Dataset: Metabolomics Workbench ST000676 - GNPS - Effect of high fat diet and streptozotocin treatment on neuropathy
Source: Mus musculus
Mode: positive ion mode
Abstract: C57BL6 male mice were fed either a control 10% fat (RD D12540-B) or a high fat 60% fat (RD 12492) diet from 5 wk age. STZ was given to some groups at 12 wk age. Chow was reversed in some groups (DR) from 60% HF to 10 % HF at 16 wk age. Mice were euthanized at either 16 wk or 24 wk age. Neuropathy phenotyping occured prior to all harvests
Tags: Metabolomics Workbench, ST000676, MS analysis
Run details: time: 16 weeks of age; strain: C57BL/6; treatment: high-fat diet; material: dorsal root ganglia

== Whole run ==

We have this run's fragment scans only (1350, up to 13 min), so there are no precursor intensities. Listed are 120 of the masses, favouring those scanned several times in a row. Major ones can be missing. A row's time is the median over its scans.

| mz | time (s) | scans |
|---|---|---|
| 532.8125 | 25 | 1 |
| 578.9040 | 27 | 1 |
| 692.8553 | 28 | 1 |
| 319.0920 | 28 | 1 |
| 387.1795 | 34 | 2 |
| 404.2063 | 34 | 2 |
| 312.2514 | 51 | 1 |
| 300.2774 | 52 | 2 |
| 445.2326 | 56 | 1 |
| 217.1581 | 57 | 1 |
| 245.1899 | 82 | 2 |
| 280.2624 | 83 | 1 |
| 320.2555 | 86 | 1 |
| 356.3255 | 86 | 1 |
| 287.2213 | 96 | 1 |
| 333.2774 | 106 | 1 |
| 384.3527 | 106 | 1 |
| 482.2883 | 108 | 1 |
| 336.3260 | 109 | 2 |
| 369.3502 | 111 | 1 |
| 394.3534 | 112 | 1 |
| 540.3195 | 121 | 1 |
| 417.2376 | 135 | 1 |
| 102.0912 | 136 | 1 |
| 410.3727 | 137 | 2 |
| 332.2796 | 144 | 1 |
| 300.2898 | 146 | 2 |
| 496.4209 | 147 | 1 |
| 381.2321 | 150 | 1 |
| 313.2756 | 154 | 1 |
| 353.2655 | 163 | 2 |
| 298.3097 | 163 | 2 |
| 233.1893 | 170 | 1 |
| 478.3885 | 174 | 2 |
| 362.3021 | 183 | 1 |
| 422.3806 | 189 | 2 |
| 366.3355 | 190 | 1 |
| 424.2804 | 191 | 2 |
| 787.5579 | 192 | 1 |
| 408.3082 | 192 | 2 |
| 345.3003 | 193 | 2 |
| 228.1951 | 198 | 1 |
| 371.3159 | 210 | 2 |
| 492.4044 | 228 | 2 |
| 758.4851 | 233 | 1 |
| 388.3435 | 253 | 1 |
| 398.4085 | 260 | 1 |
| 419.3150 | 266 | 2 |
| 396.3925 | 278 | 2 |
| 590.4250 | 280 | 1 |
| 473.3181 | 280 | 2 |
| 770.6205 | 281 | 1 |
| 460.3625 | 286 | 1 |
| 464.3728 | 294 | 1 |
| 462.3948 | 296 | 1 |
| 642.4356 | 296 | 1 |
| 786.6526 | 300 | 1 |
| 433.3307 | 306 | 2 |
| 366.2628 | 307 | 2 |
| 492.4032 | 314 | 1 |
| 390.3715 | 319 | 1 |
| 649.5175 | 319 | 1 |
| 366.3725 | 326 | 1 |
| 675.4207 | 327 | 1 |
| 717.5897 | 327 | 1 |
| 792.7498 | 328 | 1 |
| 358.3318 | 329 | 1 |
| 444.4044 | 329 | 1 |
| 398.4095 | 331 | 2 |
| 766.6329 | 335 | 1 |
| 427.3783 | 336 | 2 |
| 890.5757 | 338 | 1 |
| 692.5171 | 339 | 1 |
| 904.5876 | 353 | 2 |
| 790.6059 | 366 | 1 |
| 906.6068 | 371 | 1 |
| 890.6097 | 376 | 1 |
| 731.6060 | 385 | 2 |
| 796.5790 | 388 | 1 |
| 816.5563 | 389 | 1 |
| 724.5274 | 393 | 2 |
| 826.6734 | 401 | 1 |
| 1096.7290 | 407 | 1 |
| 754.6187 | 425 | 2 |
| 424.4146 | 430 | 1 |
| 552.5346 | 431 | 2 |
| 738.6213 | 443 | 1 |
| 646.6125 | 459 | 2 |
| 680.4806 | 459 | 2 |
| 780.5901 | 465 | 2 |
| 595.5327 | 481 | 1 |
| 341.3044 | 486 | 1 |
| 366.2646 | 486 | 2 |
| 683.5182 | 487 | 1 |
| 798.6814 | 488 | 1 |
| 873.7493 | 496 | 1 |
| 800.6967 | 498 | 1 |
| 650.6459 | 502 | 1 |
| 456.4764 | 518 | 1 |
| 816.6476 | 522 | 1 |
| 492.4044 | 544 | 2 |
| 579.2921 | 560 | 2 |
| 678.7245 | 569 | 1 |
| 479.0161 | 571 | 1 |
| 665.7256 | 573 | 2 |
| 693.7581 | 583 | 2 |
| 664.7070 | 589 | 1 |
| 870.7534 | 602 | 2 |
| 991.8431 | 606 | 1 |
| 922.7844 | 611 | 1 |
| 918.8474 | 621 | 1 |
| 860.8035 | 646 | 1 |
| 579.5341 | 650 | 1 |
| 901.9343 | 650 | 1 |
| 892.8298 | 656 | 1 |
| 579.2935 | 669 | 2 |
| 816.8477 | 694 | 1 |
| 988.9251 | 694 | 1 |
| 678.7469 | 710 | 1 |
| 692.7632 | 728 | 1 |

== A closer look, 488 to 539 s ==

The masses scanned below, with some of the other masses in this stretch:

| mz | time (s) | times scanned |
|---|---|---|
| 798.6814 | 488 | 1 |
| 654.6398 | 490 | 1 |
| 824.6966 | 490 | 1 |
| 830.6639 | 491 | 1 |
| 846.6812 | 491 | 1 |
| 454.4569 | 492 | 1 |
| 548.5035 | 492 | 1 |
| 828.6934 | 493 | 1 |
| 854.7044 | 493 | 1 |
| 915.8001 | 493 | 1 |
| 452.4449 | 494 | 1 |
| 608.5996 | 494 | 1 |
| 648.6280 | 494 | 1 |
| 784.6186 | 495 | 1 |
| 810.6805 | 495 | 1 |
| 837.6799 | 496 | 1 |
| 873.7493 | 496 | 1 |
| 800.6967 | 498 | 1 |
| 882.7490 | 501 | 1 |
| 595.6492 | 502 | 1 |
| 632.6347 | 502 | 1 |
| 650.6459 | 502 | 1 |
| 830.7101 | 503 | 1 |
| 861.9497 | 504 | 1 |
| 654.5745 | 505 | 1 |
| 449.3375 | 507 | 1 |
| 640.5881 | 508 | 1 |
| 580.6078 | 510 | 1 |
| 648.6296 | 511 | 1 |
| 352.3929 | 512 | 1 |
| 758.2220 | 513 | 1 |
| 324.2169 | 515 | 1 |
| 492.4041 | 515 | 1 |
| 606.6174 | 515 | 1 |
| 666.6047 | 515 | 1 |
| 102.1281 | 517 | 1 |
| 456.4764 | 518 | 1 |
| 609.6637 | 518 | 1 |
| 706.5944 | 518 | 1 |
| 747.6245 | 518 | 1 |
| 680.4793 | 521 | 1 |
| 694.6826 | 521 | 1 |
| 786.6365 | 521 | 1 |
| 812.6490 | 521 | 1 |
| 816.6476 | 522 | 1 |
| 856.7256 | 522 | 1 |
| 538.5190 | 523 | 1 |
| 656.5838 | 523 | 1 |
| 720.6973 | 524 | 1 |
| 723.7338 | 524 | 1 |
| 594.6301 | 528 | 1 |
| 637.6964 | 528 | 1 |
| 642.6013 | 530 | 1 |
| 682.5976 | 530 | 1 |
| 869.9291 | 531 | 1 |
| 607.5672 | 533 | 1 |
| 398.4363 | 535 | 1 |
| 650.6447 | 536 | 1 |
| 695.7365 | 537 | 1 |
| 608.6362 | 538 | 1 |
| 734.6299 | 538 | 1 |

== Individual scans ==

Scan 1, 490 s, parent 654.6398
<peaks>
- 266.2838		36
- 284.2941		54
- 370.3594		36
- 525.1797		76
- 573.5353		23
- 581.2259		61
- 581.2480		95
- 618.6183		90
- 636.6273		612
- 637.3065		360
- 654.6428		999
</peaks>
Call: Neutral losses: H2O to 636.6273, 2 H2O to 618.6183. No confident formula. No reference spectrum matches.

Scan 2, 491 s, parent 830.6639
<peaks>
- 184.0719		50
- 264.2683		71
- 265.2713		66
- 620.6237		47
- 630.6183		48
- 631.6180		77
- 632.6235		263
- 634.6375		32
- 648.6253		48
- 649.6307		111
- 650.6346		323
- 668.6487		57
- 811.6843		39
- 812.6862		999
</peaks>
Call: The ion is C47H93NO8P+. A better scan would help confirm this.

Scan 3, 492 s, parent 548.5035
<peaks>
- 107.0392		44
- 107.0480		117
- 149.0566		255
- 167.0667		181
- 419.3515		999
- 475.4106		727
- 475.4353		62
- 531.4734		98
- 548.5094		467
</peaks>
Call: The ion is C35H66NO3+. A better scan would help confirm this.

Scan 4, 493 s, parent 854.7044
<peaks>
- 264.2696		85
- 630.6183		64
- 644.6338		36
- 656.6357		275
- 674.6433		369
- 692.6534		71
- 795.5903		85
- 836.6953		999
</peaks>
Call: A weak lead: HexCer 44:2;O3, C50H95NO9, [M+H]+. Confidence 0.50.
Peaks:
  836.6953: C50H94NO8+
  692.6534: C44H86NO4+
  674.6433: C44H84NO3+
  656.6357: C44H82NO2+
  630.6183: C42H80NO2+

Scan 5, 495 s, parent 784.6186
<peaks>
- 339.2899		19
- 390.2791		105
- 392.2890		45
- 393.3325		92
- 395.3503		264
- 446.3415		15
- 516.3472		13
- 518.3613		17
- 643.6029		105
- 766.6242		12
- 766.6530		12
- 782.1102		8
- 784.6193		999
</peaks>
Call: Probably PE O-40:3, C45H86NO7P, as [M+H]+. A better scan would help confirm this. Confidence 0.84.
Peaks:
  784.6193: precursor
  643.6029: C43H79O3+
  518.3613: C27H53NO6P+
  395.3503: C25H47O3+
  390.2791: C27H36NO+
  339.2899: C21H39O3+

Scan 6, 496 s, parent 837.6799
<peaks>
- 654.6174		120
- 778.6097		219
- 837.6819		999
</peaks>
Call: Probably SM 42:1;O2, C47H95N2O6P, as [M+Na]+. Confidence 0.86.
Peaks:
  837.6819: precursor
  778.6097: C44H86NNaO6P+

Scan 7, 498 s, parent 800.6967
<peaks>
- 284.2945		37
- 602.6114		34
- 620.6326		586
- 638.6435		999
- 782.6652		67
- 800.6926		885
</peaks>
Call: A weak lead: HexCer 41:0;O2, C47H93NO8, [M+H]+. Confidence 0.67.
Peaks:
  800.6926: precursor
  638.6435: C41H84NO3+
  620.6326: C41H82NO2+

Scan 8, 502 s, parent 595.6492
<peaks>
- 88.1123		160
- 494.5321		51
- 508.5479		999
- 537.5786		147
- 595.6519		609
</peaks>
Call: Likely inorganic or metal-containing ion. Confidence 0.80.

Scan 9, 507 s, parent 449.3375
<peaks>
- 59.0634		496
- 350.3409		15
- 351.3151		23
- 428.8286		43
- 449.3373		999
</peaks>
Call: Ion formula probably C26H45N2O4+. Another ion of the same compound would help confirm this.

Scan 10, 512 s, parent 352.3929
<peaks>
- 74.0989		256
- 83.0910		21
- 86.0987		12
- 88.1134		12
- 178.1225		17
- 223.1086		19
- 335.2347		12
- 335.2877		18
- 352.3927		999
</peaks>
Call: Ion formula probably C24H50N+.

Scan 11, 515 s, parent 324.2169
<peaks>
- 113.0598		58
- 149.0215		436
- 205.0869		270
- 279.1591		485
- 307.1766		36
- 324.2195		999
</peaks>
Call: Neutral losses: C2H7N to 279.1591. Small ions: 113.0598 C6H9O2+. No confident formula. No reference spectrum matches.

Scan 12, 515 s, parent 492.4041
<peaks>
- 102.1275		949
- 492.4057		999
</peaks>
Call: Ion formula probably C30H54NO4+. Confidence 0.75.
Peaks:
  492.4057: precursor
  102.1275: C6H16N+

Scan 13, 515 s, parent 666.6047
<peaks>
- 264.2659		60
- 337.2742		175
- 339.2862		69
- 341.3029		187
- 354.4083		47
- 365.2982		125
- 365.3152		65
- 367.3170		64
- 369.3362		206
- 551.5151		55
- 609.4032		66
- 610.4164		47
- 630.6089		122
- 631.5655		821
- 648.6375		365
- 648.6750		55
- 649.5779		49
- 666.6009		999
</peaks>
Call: Fragments are those of a diacylglycerol. Mass fits DG 38:2, C41H76O5, as [M+NH4]+.
Peaks:
  666.6009: precursor
  649.5779: C41H77O5+
  631.5655: C41H75O4+
  551.5151: C39H67O+
  369.3362: C23H45O3+
  354.4083: C24H52N+
  341.3029: C21H41O3+
  337.2742: C21H37O3+

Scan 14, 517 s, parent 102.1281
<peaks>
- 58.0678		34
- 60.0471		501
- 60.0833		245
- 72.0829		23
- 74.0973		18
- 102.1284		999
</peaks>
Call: Ion formula probably C6H16N+.

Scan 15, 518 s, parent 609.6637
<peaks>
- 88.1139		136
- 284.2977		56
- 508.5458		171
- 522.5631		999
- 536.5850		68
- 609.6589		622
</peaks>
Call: Likely inorganic or metal-containing ion. Confidence 0.80.

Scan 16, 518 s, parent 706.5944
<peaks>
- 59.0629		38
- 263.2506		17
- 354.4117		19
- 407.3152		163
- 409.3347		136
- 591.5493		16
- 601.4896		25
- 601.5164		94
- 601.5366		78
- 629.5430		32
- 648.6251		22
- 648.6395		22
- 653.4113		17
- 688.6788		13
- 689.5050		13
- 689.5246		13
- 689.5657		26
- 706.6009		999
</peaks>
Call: Ion formula probably C43H80NO6+. A better scan would help confirm this.

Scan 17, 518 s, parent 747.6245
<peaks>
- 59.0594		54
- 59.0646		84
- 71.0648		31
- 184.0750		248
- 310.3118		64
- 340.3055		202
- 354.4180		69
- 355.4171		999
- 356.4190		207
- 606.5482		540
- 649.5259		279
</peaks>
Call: Ion formula probably C45H83N2O6+. Another ion of the same compound would help confirm this.

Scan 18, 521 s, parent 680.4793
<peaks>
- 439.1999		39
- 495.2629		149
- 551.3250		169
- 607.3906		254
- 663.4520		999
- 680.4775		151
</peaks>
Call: Likely Tris(2,4-di-tert-butylphenyl)phosphate, CC(C)(C)c1ccc(OP(=O)(Oc2ccc(C(C)(C)C)cc2C(C)(C)C)Oc2ccc(C(C)(C)C)cc2C(C)(C)C)c(C(C)(C)C)c1 (C42H63O4P, [M+NH4]+). Confidence 0.73. Class: Organic phosphoric acids and derivatives.
Peaks:
  680.4775: precursor
  663.4520: C42H64O4P+
  607.3906: C38H56O4P+
  551.3250: C34H48O4P+
  495.2629: C30H40O4P+
Structure candidates for C42H63O4P [M+NH4]+, most likely first:
  Tris(2,4-di-tert-butylphenyl)phosphate, CC(C)(C)c1ccc(OP(=O)(Oc2ccc(C(C)(C)C)cc2C(C)(C)C)Oc2ccc(C(C)(C)C)cc2C(C)(C)C)c(C(C)(C)C)c1 (73%)
  tris(3,5-ditert-butylphenyl) phosphate, CC(C)(C)c1cc(OP(=O)(Oc2cc(C(C)(C)C)cc(C(C)(C)C)c2)Oc2cc(C(C)(C)C)cc(C(C)(C)C)c2)cc(C(C)(C)C)c1 (4%)
  other (23%)

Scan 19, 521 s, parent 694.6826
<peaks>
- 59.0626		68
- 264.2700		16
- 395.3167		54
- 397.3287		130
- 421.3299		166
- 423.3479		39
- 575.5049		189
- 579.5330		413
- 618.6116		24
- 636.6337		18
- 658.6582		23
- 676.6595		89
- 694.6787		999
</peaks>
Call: Likely inorganic or metal-containing ion. A better scan would help confirm this. Confidence 0.78.

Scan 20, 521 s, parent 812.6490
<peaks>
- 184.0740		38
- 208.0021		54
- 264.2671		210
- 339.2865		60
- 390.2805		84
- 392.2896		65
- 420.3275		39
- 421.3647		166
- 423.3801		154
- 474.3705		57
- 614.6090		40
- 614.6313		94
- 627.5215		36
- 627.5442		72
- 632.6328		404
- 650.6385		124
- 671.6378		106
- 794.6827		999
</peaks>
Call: The ion is C47H91NO7P+.

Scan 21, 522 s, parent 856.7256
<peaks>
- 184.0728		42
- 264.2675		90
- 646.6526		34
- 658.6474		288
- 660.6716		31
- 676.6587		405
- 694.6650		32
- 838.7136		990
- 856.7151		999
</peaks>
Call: A weak lead: HexCer 44:1;O3, C50H97NO9, [M+H]+. Confidence 0.50.
Peaks:
  856.7151: precursor
  838.7136: C50H96NO8+
  676.6587: C44H86NO3+
  658.6474: C44H84NO2+
  264.2675: C18H34N+

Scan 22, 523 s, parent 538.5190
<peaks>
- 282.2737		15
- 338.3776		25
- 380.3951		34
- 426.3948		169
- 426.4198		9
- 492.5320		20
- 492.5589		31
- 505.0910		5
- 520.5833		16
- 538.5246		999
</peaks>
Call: Tentative formulas, best first: C34H68NO3+ 0.51. Top candidate: [M+H]+ of C34H67NO3. Assuming C34H68NO3+: fragment formulas: 426.3948 C26H52NO3+, 338.3776 C23H48N+. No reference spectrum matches.

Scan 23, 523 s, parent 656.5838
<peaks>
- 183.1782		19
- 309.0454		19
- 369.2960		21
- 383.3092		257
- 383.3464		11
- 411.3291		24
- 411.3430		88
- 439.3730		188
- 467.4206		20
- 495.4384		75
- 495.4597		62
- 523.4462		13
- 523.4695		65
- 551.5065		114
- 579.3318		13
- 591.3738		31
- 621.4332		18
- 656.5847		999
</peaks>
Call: The ion is C39H78NO6+. A better scan would help confirm this.

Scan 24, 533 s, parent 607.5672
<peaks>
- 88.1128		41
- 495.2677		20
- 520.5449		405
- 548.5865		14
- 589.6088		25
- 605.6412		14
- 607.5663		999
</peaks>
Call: Likely inorganic or metal-containing ion. Confidence 0.80.

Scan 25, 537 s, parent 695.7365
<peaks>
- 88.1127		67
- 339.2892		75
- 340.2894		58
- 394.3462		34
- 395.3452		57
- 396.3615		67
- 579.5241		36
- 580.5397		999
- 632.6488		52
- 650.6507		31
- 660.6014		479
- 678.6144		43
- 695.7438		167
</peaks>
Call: Likely inorganic or metal-containing ion. Confidence 0.80.

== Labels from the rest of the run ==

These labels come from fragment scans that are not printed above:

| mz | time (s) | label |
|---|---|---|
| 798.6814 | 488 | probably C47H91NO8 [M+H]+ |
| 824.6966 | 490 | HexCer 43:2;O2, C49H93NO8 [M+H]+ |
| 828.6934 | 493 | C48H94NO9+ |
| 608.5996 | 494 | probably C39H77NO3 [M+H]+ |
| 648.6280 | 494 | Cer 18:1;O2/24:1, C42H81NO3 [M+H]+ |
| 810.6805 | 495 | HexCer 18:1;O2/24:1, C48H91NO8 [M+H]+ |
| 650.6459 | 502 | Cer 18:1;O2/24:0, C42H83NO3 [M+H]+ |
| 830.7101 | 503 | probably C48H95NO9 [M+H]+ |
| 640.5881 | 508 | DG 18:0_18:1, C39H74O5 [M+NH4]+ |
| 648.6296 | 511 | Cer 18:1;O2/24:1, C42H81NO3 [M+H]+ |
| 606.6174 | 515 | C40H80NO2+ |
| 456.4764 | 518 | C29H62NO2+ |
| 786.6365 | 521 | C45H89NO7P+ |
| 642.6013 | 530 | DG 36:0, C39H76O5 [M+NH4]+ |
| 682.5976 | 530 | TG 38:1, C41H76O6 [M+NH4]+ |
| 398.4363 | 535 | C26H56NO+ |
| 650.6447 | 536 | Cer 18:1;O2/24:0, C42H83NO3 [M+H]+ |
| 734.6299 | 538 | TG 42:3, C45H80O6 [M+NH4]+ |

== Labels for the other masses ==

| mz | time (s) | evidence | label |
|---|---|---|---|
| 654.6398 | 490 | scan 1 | unassigned |
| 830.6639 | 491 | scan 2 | probably C47H93NO8P+ |
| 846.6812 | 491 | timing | probably [M+Na]+ of the molecule that gives 824.6966 (HexCer 43:2;O2) |
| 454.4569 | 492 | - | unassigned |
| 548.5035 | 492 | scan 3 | probably C35H66NO3+ |
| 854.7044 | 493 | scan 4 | tentatively HexCer 44:2;O3, C50H95NO9 [M+H]+ |
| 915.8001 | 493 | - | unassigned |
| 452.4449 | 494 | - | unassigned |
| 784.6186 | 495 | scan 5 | likely PE O-40:3, C45H86NO7P [M+H]+ |
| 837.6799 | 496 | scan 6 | likely SM 42:1;O2, C47H95N2O6P [M+Na]+ |
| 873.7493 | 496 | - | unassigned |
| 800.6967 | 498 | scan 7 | tentatively HexCer 41:0;O2, C47H93NO8 [M+H]+ |
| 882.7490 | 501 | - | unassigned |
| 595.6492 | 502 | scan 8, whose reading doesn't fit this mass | unassigned |
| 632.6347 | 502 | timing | probably [M+H-H2O]+ of the molecule that gives 650.6459 (Cer 18:1;O2/24:0) |
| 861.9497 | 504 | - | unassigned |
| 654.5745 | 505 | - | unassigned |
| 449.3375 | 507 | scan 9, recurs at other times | tentatively C26H45N2O4+ (perhaps background, or a peak's tail) |
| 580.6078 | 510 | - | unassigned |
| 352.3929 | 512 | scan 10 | tentatively C24H50N+ |
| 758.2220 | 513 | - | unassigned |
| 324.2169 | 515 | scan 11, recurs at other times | unassigned (perhaps background, or a peak's tail) |
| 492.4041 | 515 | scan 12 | tentatively C30H54NO4+ |
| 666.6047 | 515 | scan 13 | DG 38:2, C41H76O5 [M+NH4]+ |
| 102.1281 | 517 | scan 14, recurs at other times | tentatively C6H16N+ (perhaps background, or a peak's tail) |
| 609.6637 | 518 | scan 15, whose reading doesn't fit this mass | unassigned |
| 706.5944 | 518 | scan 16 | tentatively C43H80NO6+ |
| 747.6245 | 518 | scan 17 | tentatively C45H83N2O6+ |
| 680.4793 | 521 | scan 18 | likely Tris(2,4-di-tert-butylphenyl)phosphate, C42H63O4P [M+NH4]+, usually a lab contaminant |
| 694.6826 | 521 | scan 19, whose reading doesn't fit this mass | unassigned |
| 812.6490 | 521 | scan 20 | probably C47H91NO7P+ |
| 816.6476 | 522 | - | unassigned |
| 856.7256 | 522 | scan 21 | tentatively HexCer 44:1;O3, C50H97NO9 [M+H]+ |
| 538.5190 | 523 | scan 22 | unassigned |
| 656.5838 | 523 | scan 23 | probably C39H78NO6+ |
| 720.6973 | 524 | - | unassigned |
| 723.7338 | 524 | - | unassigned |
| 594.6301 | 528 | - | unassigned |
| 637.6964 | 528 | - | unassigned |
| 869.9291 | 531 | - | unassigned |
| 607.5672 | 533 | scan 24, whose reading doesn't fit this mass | unassigned |
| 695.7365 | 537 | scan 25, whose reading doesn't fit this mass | unassigned |
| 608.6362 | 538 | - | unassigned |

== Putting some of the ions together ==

- At 490 s, 2 masses probably come from one molecule, HexCer 43:2;O2 (C49H93NO8): 824.6966 [M+H]+ and 846.6812 [M+Na]+.
- At 502 s, 2 masses probably come from one molecule, Cer 18:1;O2/24:0 (C42H83NO3): 650.6459 [M+H]+ and 632.6347 [M+H-H2O]+.